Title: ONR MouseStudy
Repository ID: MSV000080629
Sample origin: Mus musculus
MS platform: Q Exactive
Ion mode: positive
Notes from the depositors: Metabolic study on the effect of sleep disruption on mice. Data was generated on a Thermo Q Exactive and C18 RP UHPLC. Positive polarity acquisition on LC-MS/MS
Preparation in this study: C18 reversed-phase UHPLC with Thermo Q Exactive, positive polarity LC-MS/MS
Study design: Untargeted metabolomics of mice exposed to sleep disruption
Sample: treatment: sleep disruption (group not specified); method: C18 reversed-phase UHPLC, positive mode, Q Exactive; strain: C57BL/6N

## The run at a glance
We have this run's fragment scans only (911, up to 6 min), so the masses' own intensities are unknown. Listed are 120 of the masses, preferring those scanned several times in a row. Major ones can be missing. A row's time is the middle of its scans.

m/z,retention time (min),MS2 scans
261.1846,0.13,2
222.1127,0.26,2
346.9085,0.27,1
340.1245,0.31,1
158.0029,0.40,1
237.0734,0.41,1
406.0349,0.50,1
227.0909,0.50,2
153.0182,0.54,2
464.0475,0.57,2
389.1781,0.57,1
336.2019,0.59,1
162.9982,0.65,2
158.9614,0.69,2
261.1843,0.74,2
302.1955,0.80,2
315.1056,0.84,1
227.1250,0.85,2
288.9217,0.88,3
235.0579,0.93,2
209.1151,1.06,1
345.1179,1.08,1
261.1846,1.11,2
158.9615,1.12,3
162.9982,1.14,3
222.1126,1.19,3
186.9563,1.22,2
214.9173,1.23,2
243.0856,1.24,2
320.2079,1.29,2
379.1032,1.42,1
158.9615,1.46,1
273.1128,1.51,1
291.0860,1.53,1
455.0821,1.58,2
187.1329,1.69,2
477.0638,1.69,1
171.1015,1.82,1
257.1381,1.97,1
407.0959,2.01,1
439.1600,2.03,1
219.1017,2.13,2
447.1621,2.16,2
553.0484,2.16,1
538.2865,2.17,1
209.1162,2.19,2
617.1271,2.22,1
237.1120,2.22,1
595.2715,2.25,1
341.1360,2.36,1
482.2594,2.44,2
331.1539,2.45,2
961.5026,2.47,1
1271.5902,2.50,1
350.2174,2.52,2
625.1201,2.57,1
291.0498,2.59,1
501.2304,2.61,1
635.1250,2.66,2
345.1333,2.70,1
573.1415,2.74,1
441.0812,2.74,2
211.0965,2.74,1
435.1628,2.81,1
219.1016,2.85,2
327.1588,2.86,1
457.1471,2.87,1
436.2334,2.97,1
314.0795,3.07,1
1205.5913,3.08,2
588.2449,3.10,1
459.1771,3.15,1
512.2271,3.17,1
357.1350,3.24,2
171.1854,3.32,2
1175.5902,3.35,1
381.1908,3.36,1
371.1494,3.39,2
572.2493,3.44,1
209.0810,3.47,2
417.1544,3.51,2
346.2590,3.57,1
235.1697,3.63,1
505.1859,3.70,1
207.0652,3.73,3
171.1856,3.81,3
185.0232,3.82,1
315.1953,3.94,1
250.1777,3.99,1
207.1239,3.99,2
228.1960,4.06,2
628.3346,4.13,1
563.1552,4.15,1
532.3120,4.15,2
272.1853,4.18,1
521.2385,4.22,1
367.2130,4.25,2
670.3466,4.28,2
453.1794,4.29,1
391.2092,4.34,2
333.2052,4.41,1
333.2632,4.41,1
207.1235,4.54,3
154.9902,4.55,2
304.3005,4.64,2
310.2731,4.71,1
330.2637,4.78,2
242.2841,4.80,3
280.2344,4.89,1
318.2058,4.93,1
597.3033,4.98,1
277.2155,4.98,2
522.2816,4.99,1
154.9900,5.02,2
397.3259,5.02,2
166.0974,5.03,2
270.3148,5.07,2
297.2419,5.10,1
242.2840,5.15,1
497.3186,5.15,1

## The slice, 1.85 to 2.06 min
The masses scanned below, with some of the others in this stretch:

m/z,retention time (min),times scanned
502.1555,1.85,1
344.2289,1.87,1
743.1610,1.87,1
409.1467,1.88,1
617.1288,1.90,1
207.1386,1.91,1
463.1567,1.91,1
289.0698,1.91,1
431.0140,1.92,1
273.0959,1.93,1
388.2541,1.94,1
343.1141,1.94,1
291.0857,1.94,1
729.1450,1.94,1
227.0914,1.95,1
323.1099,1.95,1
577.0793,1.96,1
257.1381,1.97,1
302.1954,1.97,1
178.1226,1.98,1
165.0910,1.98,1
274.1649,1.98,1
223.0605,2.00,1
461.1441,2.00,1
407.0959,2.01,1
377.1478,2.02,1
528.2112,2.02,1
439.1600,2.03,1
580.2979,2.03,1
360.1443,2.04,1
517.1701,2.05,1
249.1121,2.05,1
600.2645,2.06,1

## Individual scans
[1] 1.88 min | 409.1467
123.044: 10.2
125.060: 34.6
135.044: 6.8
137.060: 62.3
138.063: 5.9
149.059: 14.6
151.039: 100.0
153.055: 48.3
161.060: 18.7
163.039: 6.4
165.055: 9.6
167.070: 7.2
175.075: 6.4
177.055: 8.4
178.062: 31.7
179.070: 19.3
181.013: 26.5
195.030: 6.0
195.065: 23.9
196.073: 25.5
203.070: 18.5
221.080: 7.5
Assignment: Peaks explained: 153.055 C8H9O3+, 151.039 C8H7O3+, 137.060 C8H9O2+, 125.060 C7H9O2+. Ion C20H25O9+, likely [M+H]+ of C20H24O9; structure open.
Candidates for C20H24O9 [M+H]+, with the chance of each: COc1cc(C(=O)C(CO)Oc2ccc(C(O)C(O)CO)cc2OC)ccc1O (in silico) 14%; other 86%

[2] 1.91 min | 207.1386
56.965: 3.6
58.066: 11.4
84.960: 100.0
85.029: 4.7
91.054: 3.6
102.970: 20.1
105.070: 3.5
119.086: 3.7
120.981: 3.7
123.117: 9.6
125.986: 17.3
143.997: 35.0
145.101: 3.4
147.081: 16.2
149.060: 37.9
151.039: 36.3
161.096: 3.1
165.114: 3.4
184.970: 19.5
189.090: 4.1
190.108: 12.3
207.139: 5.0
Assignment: Composition C13H19O2+; not identified further. This scan alone may not settle the call. Much of the strong signal is not assigned to this ion.

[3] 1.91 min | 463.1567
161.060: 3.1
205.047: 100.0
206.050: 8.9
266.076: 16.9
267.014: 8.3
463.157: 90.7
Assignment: Assigned product ions: 267.014 C11H7O8+, 205.047 C9H10NaO4+. [M+Na]+ of C21H28O10; best candidate, uncertain: COc1cc(C(O)C(CO)Oc2c(OC)cc(C(O)C(O)CO)cc2OC)ccc1O.
Candidates for C21H28O10 [M+Na]+, with the chance of each: COc1cc(C(O)C(CO)Oc2c(OC)cc(C(O)C(O)CO)cc2OC)ccc1O 58%; other 42%

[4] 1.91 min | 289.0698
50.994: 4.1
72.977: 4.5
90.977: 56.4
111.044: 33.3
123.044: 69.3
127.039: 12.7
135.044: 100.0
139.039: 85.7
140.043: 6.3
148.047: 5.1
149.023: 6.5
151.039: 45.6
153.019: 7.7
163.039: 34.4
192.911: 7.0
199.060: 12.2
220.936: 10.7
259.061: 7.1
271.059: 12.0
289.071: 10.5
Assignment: Assigned ions: 139.039 C7H7O3+, 135.044 C8H7O2+, 123.044 C7H7O2+. Ion C15H13O6+, likely [M+H]+ of C15H12O6; structure open.
Candidates for C15H12O6 [M+H]+, with the chance of each: 2-(3,4-dihydroxyphenyl)-2H-chromene-3,5,7-triol, OC1=Cc2c(O)cc(O)cc2OC1c1ccc(O)c(O)c1 12%; Oc1ccc2c(c1)OC1c3c(O)cc(O)cc3OC2C1O 6%; 2-(2,6-dihydroxyphenyl)-5,7-dihydroxy-4H-chromen-3-one, O=C1Cc2c(O)cc(O)cc2OC1c1c(O)cccc1O 5%; other 77%

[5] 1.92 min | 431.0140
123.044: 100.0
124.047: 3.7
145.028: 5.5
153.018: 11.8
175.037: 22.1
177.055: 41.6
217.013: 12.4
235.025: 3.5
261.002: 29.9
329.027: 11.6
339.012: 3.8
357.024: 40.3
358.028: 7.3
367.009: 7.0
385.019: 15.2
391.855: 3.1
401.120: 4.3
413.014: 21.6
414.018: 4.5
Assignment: Tentative formulas, best first: C19H12O10P+ 0.10.

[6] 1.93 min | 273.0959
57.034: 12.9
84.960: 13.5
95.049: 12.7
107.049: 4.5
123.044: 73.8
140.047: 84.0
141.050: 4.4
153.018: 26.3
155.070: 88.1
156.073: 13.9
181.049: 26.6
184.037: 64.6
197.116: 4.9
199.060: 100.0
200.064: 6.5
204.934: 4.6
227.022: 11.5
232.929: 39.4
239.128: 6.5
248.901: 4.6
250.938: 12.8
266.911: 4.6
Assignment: Ion C12H17O7+, likely [M+H]+ of C12H16O7; structure open. Likely class: Benzene and substituted derivatives.
Candidates for C12H16O7 [M+H]+, with the chance of each: COc1cc(C(=O)O)cc(OC)c1OCC(O)CO (in silico) 13%; 2,3-dihydroxypropyl 4-hydroxy-3,5-dimethoxybenzoate, COc1cc(C(=O)OCC(O)CO)cc(OC)c1O 10%; COc1cc(C(=O)OC(CO)CO)cc(OC)c1O 10%; COc1cc(C(=O)O)cc(OC)c1OC(CO)CO (in silico) 3%; other 64%

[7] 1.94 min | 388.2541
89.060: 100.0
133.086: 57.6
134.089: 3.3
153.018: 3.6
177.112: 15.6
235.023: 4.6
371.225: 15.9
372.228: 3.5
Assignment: Likely Octaethylene glycol, OCCOCCOCCOCCOCCOCCOCCOCCO (C16H34O9, [M+NH4]+).
Candidates for C16H34O9 [M+NH4]+, with the chance of each: Octaethylene glycol, OCCOCCOCCOCCOCCOCCOCCOCCO 89%; other 11%

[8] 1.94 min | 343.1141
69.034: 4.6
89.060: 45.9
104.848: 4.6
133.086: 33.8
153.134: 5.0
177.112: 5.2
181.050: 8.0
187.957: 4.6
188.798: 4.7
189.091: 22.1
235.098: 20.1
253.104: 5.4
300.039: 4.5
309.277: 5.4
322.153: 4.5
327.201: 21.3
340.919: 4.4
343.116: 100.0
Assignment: Tentative composition C17H20NaO6+. Another ion of the same compound would help confirm this.

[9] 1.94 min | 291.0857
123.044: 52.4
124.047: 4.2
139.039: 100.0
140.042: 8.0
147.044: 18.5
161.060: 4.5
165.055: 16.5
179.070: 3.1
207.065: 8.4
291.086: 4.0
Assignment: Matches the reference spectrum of epicatechin. Formula C15H14O6, ion [M+H]+, structure Oc1cc(O)c2c(c1)OC(c1ccc(O)c(O)c1)C(O)C2. Alternative with the same formula: 3`,4,4`,5,7-Pentahydroxyflavan (Oc1cc(O)c2c(c1)OC(c1ccc(O)c(O)c1)CC2O).

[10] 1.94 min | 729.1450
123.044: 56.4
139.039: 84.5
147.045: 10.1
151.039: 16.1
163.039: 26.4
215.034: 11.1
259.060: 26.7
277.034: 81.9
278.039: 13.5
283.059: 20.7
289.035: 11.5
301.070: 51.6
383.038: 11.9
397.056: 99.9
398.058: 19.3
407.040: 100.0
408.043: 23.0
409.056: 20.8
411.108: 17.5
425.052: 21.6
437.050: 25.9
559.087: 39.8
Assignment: Tentative formulas, best first: C37H29O16+ 0.67. The first would be C37H28O16 as [M+H]+. If C37H29O16+: fragments: 407.040 C21H11O9+, 397.056 C20H13O9+, 301.070 C16H13O6+, 277.034 C13H9O7+, 139.039 C7H7O3+, 123.044 C7H7O2+.

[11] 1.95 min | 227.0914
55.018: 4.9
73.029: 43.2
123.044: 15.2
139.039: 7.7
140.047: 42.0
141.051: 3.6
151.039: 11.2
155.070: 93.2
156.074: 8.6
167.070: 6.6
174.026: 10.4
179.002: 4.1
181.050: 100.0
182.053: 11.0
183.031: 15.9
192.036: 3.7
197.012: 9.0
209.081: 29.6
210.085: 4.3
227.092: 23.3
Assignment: Composition C11H15O5+; not identified further.

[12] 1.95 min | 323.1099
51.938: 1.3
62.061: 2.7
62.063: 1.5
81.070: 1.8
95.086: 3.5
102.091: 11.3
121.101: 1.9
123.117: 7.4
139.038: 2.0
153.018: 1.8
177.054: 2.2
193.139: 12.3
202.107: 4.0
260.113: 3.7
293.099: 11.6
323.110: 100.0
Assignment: Tentative composition C14H20NaO7+. Another ion of the same compound would help confirm this.

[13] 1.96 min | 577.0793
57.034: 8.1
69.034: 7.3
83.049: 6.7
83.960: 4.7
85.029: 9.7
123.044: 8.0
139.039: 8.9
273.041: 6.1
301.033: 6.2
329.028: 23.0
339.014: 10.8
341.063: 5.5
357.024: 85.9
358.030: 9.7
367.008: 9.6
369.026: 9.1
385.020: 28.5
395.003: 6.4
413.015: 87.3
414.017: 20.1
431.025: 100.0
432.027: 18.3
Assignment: Low-mass fragments fit 85.029 C4H5O2+, 83.049 C5H7O+, 69.034 C4H5O+, 57.034 C3H5O+.

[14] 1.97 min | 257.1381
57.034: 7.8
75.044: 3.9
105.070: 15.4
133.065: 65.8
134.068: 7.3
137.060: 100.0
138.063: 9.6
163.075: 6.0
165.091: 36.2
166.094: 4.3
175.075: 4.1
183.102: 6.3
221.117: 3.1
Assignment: Fragments: 165.091 C10H13O2+, 137.060 C8H9O2+, 133.065 C9H9O+, 105.070 C8H9+. Composition C13H21O5+; not identified further. Likely class: Phenol ethers.

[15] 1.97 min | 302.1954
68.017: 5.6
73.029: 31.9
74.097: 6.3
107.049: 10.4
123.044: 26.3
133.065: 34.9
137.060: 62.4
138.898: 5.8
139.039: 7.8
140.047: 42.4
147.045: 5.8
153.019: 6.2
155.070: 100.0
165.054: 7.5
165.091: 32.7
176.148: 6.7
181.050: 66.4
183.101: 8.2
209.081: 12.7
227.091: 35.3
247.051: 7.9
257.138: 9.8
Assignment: Tentative composition C15H28NO5+.

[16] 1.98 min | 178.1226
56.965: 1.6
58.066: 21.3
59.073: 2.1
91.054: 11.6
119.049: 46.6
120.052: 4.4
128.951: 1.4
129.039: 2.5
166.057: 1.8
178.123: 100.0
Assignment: Composition C11H16NO+; not identified further. This scan alone may not settle the call.
Candidates for C11H16NO [M]+, with the chance of each: (2-formylphenyl)methyl-trimethylazanium, C[N+](C)(C)Cc1ccccc1C=O 14%; trimethyl(phenacyl)azanium, C[N+](C)(C)CC(=O)c1ccccc1 8%; (3-formylphenyl)methyl-trimethylazanium, C[N+](C)(C)Cc1cccc(C=O)c1 5%; other 73%

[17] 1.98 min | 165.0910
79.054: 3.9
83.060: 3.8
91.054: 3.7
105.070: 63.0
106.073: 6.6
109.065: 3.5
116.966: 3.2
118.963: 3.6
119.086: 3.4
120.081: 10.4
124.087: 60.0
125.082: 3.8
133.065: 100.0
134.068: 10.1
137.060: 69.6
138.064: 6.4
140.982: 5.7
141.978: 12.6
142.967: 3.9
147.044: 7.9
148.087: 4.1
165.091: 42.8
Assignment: Tentative formulas, best first: C10H13O2+ 0.82. Losses from the precursor: C2H4 to 137.060, CH4O to 133.065, C2H4O2 to 105.070. Low-mass fragments fit 105.070 C8H9+.

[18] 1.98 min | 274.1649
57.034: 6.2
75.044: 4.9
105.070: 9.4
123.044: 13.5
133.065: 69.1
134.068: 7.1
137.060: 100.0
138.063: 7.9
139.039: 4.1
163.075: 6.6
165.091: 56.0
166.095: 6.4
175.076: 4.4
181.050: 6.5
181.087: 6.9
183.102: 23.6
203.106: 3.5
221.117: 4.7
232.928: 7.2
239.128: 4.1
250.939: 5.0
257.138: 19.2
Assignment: Composition C13H24NO5+; not identified further.

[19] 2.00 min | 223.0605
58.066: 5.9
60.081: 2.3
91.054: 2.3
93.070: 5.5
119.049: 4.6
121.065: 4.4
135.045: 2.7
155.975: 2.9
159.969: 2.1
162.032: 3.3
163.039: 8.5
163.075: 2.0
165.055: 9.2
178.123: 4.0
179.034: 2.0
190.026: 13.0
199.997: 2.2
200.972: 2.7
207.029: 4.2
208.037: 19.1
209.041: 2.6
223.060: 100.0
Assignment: Assigned ions: 207.029 C10H7O5+, 165.055 C9H9O3+, 163.039 C9H7O3+, 121.065 C8H9O+, 119.049 C8H7O+, 93.070 C7H9+. Tentatively Isofraxidin, COc1cc2ccc(=O)oc2c(OC)c1O or a related isomer (C11H10O5, [M+H]+).

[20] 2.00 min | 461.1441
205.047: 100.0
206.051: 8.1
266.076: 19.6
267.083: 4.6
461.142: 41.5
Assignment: Ion C21H26NaO10+, likely [M+Na]+ of C21H26O10; structure open.
Candidates for C21H26O10 [M+Na]+, with the chance of each: COc1cc(C(=O)C(CO)Oc2c(OC)cc(C(O)C(O)CO)cc2OC)ccc1O (in silico) 23%; other 77%

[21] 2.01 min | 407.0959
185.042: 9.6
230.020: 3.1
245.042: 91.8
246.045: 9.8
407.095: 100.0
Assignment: [M+Na]+ of C17H20O10; probably Calycanthoside, COc1cc2ccc(=O)oc2c(OC)c1OC1OC(CO)C(O)C(O)C1O or a near isomer.
Candidates for C17H20O10 [M+Na]+, with the chance of each: Calycanthoside, COc1cc2ccc(=O)oc2c(OC)c1OC1OC(CO)C(O)C(O)C1O 17%; Tomenin, COc1cc2oc(=O)ccc2c(OC2OC(CO)C(O)C(O)C2O)c1OC 4%; COc1cc2ccc(=O)oc2c(OC2OC(CO)C(O)C(O)C2O)c1OC 3%; Mandshurin, COc1cc2oc(=O)ccc2c(OC)c1OC1OC(CO)C(O)C(O)C1O 3%; other 73%

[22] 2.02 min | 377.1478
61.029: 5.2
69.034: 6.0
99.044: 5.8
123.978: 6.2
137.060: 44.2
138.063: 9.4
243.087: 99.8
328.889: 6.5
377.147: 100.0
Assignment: Peaks explained: 137.060 C8H9O2+, 99.044 C5H7O2+, 69.034 C4H5O+, 61.029 C2H5O2+. [M+H]+ of C17H20N4O6; best candidate, uncertain: Riboflavin, Cc1cc2nc3c(=O)[nH]c(=O)nc-3n(CC(O)C(O)C(O)CO)c2cc1C.
Candidates for C17H20N4O6 [M+H]+, with the chance of each: Riboflavin, Cc1cc2nc3c(=O)[nH]c(=O)nc-3n(CC(O)C(O)C(O)CO)c2cc1C 63%; Cc1cc2nc3[nH]c(=O)n(CC(O)C(O)C(O)CO)c(=O)c3nc2cc1C 12%; Cc1cc2nc(-c3nnco3)c(=O)n(CC(O)C(O)C(O)CO)c2cc1C 9%; Cc1cccc2c1nc1c(=O)n(C)c(=O)nc-1n2CC(O)C(O)C(O)CO 6%; other 10%

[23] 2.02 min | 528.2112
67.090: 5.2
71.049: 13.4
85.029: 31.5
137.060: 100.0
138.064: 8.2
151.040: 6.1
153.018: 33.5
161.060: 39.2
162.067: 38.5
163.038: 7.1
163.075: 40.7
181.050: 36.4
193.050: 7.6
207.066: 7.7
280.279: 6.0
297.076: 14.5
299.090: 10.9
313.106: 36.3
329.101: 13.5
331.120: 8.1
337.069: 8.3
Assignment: Ion C24H34NO12+, likely [M+NH4]+ of C24H30O12; structure open.
Candidates for C24H30O12 [M+NH4]+, with the chance of each: COc1cc(C(=O)O)ccc1OC(CO)C(O)c1ccc(OC2OC(C)C(O)C(O)C2O)c(OC)c1 (in silico) 10%; other 90%

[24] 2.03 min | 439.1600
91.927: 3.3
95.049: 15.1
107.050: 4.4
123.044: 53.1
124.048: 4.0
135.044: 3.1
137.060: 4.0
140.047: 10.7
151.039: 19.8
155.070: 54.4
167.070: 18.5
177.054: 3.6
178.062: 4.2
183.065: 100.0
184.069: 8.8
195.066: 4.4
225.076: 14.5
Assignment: Elutes with scan 20, and together they fit one molecule, C21H26O10, as [M+Na]+ there and [M+H]+ here. That would make the ion C21H27O10+.
Candidates for C21H26O10 [M+H]+, with the chance of each: COc1cc(C(O)C(CO)Oc2c(OC)cc(C(=O)CO)cc2OC)cc(OC)c1O (in silico) 19%; other 81%

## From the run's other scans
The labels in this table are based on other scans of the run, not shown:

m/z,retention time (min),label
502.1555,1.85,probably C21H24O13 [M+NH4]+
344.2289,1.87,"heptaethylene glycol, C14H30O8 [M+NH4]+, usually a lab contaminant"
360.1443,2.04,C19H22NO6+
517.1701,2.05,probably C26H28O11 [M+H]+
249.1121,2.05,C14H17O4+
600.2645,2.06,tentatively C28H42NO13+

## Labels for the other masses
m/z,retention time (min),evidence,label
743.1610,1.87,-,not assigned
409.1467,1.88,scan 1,probably C20H24O9 [M+H]+
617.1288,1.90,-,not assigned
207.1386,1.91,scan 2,probably C13H19O2+ (the spectrum may be mixed)
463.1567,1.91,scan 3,"tentatively COc1cc(C(O)C(CO)Oc2c(OC)cc(C(O)C(O)CO)cc2OC)ccc1O, C21H28O10 [M+Na]+"
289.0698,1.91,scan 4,probably C15H12O6 [M+H]+
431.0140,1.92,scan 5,not assigned
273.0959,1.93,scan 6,probably C12H16O7 [M+H]+
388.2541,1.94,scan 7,"likely Octaethylene glycol, C16H34O9 [M+NH4]+, usually a lab contaminant"
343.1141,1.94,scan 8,tentatively C17H20NaO6+
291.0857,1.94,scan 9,"putatively epicatechin or an isomer, C15H14O6 [M+H]+"
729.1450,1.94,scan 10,not assigned
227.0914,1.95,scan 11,C11H15O5+
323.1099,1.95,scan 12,tentatively C14H20NaO7+
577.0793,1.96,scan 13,not assigned
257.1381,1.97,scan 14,C13H21O5+
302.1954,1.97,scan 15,tentatively C15H28NO5+
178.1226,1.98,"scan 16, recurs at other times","probably C11H16NO+ (perhaps background, or a peak's tail)"
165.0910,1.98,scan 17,not assigned
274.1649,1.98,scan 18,C13H24NO5+
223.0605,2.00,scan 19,"tentatively Isofraxidin or an isomer, C11H10O5 [M+H]+"
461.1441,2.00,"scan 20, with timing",probably [M+Na]+ of the molecule that gives 439.1600 (C21H26O10)
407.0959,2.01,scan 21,"likely Calycanthoside or an isomer, C17H20O10 [M+Na]+"
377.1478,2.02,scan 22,"tentatively Riboflavin, C17H20N4O6 [M+H]+"
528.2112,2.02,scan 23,probably C24H30O12 [M+NH4]+
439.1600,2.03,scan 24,probably C21H26O10 [M+H]+
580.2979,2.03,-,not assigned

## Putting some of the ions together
- At 2.03 min, 2 masses probably come from one molecule, C21H26O10: 439.1600 [M+H]+ and 461.1441 [M+Na]+.